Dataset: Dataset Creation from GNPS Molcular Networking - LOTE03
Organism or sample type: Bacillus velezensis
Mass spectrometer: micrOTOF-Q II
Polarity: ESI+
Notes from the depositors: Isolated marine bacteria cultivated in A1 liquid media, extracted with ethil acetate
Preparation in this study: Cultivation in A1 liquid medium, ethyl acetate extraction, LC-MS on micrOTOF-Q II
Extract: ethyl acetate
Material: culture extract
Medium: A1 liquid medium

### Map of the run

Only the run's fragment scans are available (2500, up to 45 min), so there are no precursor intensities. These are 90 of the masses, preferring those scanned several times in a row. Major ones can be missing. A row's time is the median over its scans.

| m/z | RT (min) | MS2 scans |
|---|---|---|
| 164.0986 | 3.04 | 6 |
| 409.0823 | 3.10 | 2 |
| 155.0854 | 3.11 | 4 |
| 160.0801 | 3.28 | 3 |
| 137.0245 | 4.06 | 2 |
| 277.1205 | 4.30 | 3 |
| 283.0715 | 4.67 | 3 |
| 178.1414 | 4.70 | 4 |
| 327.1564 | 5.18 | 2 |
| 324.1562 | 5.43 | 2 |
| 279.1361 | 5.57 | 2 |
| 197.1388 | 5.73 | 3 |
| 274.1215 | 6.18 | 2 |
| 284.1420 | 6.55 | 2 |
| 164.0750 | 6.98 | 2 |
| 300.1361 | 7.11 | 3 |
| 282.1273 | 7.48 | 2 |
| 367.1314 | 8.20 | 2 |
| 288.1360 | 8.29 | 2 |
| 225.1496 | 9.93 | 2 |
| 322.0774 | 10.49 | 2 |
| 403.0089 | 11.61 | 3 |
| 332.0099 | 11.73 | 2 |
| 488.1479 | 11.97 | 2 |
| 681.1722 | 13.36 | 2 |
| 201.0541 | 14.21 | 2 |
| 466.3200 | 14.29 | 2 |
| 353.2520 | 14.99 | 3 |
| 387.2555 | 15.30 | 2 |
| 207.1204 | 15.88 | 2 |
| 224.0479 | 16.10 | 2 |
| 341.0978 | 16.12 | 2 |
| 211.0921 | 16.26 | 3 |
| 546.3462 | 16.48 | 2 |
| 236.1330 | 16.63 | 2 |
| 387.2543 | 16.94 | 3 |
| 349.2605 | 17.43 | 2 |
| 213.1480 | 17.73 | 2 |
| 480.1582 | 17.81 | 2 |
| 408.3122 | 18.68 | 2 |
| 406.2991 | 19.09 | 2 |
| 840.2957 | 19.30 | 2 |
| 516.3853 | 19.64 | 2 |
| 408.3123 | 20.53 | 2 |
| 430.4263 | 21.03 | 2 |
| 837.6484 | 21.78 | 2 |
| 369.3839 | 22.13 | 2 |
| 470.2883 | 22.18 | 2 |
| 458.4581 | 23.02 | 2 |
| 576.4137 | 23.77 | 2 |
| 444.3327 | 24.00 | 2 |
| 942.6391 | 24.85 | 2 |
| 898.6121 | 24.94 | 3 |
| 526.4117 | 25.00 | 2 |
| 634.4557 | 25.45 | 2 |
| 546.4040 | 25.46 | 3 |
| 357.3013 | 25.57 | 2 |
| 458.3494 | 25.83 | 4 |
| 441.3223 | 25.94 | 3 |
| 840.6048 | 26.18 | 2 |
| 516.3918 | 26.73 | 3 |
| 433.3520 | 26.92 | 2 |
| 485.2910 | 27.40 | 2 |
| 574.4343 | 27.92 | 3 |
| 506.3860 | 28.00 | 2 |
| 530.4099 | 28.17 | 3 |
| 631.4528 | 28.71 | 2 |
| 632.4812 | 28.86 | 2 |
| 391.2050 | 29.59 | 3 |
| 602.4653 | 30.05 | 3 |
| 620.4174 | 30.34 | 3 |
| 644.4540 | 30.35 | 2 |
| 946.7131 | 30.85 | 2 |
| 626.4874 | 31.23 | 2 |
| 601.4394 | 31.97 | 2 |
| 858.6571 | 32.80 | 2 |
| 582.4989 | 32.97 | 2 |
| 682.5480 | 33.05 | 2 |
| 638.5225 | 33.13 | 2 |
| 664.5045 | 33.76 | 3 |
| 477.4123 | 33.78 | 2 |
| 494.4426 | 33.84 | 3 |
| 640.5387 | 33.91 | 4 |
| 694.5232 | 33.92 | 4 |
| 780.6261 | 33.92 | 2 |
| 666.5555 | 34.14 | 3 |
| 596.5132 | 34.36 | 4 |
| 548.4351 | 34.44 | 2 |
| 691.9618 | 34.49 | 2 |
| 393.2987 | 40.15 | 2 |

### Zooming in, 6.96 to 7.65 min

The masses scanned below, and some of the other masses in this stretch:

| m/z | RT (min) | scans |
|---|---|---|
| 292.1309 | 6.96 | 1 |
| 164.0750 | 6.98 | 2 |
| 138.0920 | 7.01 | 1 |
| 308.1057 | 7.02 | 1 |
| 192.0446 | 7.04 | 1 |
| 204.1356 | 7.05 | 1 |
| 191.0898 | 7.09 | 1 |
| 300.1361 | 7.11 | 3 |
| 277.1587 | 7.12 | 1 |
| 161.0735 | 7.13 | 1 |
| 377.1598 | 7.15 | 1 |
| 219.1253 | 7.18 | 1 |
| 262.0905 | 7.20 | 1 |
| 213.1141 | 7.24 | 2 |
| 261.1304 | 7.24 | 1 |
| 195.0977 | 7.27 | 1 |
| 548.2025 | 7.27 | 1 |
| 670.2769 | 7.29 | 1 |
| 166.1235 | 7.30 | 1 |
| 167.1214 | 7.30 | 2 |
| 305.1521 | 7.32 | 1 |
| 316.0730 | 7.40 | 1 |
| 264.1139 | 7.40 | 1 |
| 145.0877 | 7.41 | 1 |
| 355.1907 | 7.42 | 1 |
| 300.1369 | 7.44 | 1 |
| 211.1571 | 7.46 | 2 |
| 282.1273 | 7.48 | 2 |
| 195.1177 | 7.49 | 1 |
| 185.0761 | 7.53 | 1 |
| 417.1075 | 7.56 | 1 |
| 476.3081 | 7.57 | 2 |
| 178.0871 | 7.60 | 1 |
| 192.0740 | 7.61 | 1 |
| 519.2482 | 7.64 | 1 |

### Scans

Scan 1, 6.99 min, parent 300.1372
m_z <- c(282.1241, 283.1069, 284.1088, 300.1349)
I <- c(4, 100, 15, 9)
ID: Candidate ion formulas, none certain: C16H18N3O3+ 0.82. The first would be C16H17N3O3 as [M+H]+. If C16H18N3O3+: assigned ions: 283.1069 C16H15N2O3+, 282.1241 C16H16N3O2+. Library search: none.

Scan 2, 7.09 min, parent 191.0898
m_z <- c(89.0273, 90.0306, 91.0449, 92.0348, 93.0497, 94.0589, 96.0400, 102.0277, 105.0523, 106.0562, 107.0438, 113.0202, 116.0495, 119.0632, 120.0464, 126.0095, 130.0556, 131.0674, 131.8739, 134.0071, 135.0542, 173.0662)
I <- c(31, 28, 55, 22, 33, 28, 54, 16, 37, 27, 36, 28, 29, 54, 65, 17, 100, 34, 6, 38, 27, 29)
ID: Losses from the precursor: C2H4O2 to 131.0674. Formula: undetermined. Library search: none.

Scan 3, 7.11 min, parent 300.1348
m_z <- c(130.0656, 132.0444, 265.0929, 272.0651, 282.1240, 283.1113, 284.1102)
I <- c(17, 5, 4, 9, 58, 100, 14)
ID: Losses from the precursor: H2O to 282.1240. Composition C16H18N3O3+; not identified further. A better scan would help confirm this.

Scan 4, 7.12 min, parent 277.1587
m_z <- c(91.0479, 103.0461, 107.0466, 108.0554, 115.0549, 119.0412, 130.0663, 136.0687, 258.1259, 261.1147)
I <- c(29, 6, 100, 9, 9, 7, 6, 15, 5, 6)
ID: Fragments with one fitting formula: 115.0549 C9H7+. Formula: undetermined. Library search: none.

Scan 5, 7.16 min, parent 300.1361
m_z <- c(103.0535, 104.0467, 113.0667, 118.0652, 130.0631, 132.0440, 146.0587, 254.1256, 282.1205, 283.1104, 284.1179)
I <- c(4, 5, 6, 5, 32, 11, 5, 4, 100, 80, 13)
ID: Composition C16H18N3O3+; not identified further. A better scan would help confirm this.

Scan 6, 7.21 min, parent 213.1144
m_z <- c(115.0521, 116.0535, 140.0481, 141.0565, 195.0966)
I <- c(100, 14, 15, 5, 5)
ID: Best ion formula, uncertain: C11H17O4+. The call may need more than this one scan. Much of the strong signal is not assigned to this ion.

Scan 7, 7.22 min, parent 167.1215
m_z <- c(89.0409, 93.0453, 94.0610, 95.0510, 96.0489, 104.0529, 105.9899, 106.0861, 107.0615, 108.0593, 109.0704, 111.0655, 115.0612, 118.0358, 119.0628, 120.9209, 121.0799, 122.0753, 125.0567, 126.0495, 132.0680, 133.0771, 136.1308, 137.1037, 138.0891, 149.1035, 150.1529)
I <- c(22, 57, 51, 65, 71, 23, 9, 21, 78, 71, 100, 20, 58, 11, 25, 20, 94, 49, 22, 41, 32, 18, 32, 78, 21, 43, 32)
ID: Losses from the precursor: C2H6O to 121.0799. Formula: undetermined. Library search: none.

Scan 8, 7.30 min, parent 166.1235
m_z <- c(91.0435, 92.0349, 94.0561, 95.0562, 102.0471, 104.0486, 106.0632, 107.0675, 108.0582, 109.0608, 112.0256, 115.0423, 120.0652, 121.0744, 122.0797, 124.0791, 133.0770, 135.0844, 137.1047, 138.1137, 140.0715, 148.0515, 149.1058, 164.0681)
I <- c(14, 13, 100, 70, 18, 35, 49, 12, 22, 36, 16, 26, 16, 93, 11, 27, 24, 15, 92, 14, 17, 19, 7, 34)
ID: Best ion formula, uncertain: C10H16NO+. Much of the strong signal is not assigned to this ion.

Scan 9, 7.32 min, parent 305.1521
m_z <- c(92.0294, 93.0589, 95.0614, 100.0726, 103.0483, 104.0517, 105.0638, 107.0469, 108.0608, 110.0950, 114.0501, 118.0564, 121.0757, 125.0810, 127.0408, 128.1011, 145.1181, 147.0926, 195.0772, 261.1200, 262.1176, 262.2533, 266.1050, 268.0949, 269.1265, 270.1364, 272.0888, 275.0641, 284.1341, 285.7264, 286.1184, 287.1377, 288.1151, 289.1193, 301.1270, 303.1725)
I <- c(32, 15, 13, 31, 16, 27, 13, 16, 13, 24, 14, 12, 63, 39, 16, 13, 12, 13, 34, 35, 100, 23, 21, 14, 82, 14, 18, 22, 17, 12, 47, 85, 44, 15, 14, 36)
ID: Fragments with one fitting formula: 121.0757 C7H9N2+, 95.0614 C5H7N2+. Formula: undetermined. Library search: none.

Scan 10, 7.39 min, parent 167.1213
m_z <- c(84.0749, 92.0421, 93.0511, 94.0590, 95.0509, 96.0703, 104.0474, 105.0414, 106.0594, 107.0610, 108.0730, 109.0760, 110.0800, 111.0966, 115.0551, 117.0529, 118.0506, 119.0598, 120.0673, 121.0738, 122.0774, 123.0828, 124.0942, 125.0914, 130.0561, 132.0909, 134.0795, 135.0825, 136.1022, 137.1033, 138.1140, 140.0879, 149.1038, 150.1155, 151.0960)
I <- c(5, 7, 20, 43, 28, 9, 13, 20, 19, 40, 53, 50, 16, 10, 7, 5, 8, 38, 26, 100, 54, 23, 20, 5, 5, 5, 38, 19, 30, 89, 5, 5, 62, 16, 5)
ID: Formula: undetermined. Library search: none.

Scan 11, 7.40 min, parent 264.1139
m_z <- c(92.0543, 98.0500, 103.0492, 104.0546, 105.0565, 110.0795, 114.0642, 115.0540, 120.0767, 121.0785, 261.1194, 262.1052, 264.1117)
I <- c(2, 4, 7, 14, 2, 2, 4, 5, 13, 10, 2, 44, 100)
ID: Fragments with one fitting formula: 115.0540 C9H7+. Formula: undetermined. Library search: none.

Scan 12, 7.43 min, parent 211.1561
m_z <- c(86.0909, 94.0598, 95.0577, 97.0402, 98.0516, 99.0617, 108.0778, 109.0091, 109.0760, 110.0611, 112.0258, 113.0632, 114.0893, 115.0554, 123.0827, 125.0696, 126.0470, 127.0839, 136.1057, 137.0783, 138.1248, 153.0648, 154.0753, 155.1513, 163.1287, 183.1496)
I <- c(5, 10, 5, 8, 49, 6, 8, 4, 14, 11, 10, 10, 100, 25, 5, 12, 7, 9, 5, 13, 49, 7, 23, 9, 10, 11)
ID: Fragments with one fitting formula: 110.0611 C6H8NO+, 109.0760 C6H9N2+, 97.0402 C4H5N2O+. Formula: undetermined. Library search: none.

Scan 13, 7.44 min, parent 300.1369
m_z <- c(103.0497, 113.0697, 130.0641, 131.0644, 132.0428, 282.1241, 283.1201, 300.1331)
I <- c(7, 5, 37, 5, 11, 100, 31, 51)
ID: Fragments: 282.1241 C16H16N3O2+, 130.0641 C9H8N+. Ion C16H18N3O3+, likely [M+H]+ of C16H17N3O3; structure open.
Candidates for C16H17N3O3 [M+H]+, with the chance of each: O=C1C2CC3(O)c4ccccc4NC3N2C(=O)C2CCCN12 (0.48); none of these (0.52)

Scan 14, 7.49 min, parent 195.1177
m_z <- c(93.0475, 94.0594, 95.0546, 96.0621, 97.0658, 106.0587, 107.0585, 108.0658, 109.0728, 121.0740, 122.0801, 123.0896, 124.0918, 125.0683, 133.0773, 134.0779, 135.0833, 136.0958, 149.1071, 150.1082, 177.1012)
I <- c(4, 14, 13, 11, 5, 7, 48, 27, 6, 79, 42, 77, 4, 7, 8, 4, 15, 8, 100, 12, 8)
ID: Formula: undetermined. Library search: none.

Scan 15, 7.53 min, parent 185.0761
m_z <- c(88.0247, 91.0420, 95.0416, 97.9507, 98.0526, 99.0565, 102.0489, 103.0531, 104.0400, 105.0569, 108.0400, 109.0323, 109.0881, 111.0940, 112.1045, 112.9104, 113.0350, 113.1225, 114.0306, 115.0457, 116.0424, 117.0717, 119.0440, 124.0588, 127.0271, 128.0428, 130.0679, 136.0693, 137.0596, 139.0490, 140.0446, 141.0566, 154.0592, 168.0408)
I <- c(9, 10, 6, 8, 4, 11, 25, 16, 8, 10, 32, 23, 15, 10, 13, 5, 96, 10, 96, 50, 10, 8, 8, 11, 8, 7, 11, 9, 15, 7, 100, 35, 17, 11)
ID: Fragments with one fitting formula: 140.0446 C5H6N3O2+, 99.0565 C4H7N2O+. Formula: undetermined. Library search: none.

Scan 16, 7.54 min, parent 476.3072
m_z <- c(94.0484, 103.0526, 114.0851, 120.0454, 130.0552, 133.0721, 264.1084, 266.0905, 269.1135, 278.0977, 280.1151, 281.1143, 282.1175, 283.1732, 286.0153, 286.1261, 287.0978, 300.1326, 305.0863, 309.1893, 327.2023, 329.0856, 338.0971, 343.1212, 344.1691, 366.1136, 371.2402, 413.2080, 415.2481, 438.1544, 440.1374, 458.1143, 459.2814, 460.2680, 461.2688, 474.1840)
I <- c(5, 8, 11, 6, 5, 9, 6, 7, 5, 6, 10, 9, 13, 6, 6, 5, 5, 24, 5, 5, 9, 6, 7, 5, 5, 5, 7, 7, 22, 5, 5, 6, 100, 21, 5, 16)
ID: Fragments: 459.2814 C27H37F2N2O2+, 415.2481 C26H33F2O2+, 371.2402 C24H32FO2+, 280.1151 C15H16F2NO2+. Precursor ion composition C27H40F2N3O2+; no structure assigned.

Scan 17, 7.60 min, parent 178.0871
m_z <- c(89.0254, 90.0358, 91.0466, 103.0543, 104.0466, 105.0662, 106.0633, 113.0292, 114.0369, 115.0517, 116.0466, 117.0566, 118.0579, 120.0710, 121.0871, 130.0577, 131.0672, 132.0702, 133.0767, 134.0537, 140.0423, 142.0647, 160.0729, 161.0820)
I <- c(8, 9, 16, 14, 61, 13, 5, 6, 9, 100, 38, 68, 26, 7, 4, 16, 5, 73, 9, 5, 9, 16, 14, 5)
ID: Losses from the precursor: 2 H2O to 142.0647, C2H5NO2 to 103.0543. Composition C10H12NO2+; not identified further. A better scan would help confirm this. Much of the strong signal is not assigned to this ion.

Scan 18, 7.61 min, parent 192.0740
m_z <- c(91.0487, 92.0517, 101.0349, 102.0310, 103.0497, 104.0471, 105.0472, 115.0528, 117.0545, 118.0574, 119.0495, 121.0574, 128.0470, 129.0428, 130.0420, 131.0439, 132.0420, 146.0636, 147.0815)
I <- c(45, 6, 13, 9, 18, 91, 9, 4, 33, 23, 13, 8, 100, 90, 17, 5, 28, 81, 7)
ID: Fragments with one fitting formula: 117.0545 C5H9O3+, 103.0497 C3H7N2O2+. Formula: undetermined. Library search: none.

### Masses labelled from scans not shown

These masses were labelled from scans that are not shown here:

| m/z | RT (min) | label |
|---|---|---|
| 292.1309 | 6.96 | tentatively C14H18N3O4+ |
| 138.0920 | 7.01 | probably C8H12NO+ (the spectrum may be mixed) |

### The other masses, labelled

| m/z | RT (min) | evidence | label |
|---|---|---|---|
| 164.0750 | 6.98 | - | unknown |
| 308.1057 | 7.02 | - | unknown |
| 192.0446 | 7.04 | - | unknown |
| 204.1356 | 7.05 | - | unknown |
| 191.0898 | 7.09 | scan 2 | unknown |
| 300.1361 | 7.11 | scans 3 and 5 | probably C16H18N3O3+ |
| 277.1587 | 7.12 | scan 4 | unknown |
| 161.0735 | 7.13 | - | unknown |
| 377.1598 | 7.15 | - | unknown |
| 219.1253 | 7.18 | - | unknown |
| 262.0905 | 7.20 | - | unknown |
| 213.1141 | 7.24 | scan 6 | tentatively C11H17O4+ (the spectrum may be mixed) |
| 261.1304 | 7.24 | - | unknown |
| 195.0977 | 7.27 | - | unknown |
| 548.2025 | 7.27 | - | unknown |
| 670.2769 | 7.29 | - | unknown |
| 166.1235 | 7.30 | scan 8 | tentatively C10H16NO+ (the spectrum may be mixed) |
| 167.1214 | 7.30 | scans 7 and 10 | unknown |
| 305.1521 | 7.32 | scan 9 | unknown |
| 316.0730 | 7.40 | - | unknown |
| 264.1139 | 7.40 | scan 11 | unknown |
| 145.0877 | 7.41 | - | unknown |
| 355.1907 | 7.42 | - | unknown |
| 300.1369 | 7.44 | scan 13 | probably C16H17N3O3 [M+H]+ |
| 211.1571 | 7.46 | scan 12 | unknown |
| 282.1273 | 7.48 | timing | probably [M+H-H2O]+ of the molecule that gives 300.1369 (C16H17N3O3) |
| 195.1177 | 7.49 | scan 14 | unknown |
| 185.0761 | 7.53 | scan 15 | unknown |
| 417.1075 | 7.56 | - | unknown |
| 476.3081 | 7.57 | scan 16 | C27H40F2N3O2+ |
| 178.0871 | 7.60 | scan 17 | probably C10H12NO2+ (the spectrum may be mixed) |
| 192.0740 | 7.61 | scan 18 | unknown |
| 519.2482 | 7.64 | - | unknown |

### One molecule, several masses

- At 7.44 min, 2 masses probably come from one molecule, C16H17N3O3: 300.1369 [M+H]+ and 282.1273 [M+H-H2O]+.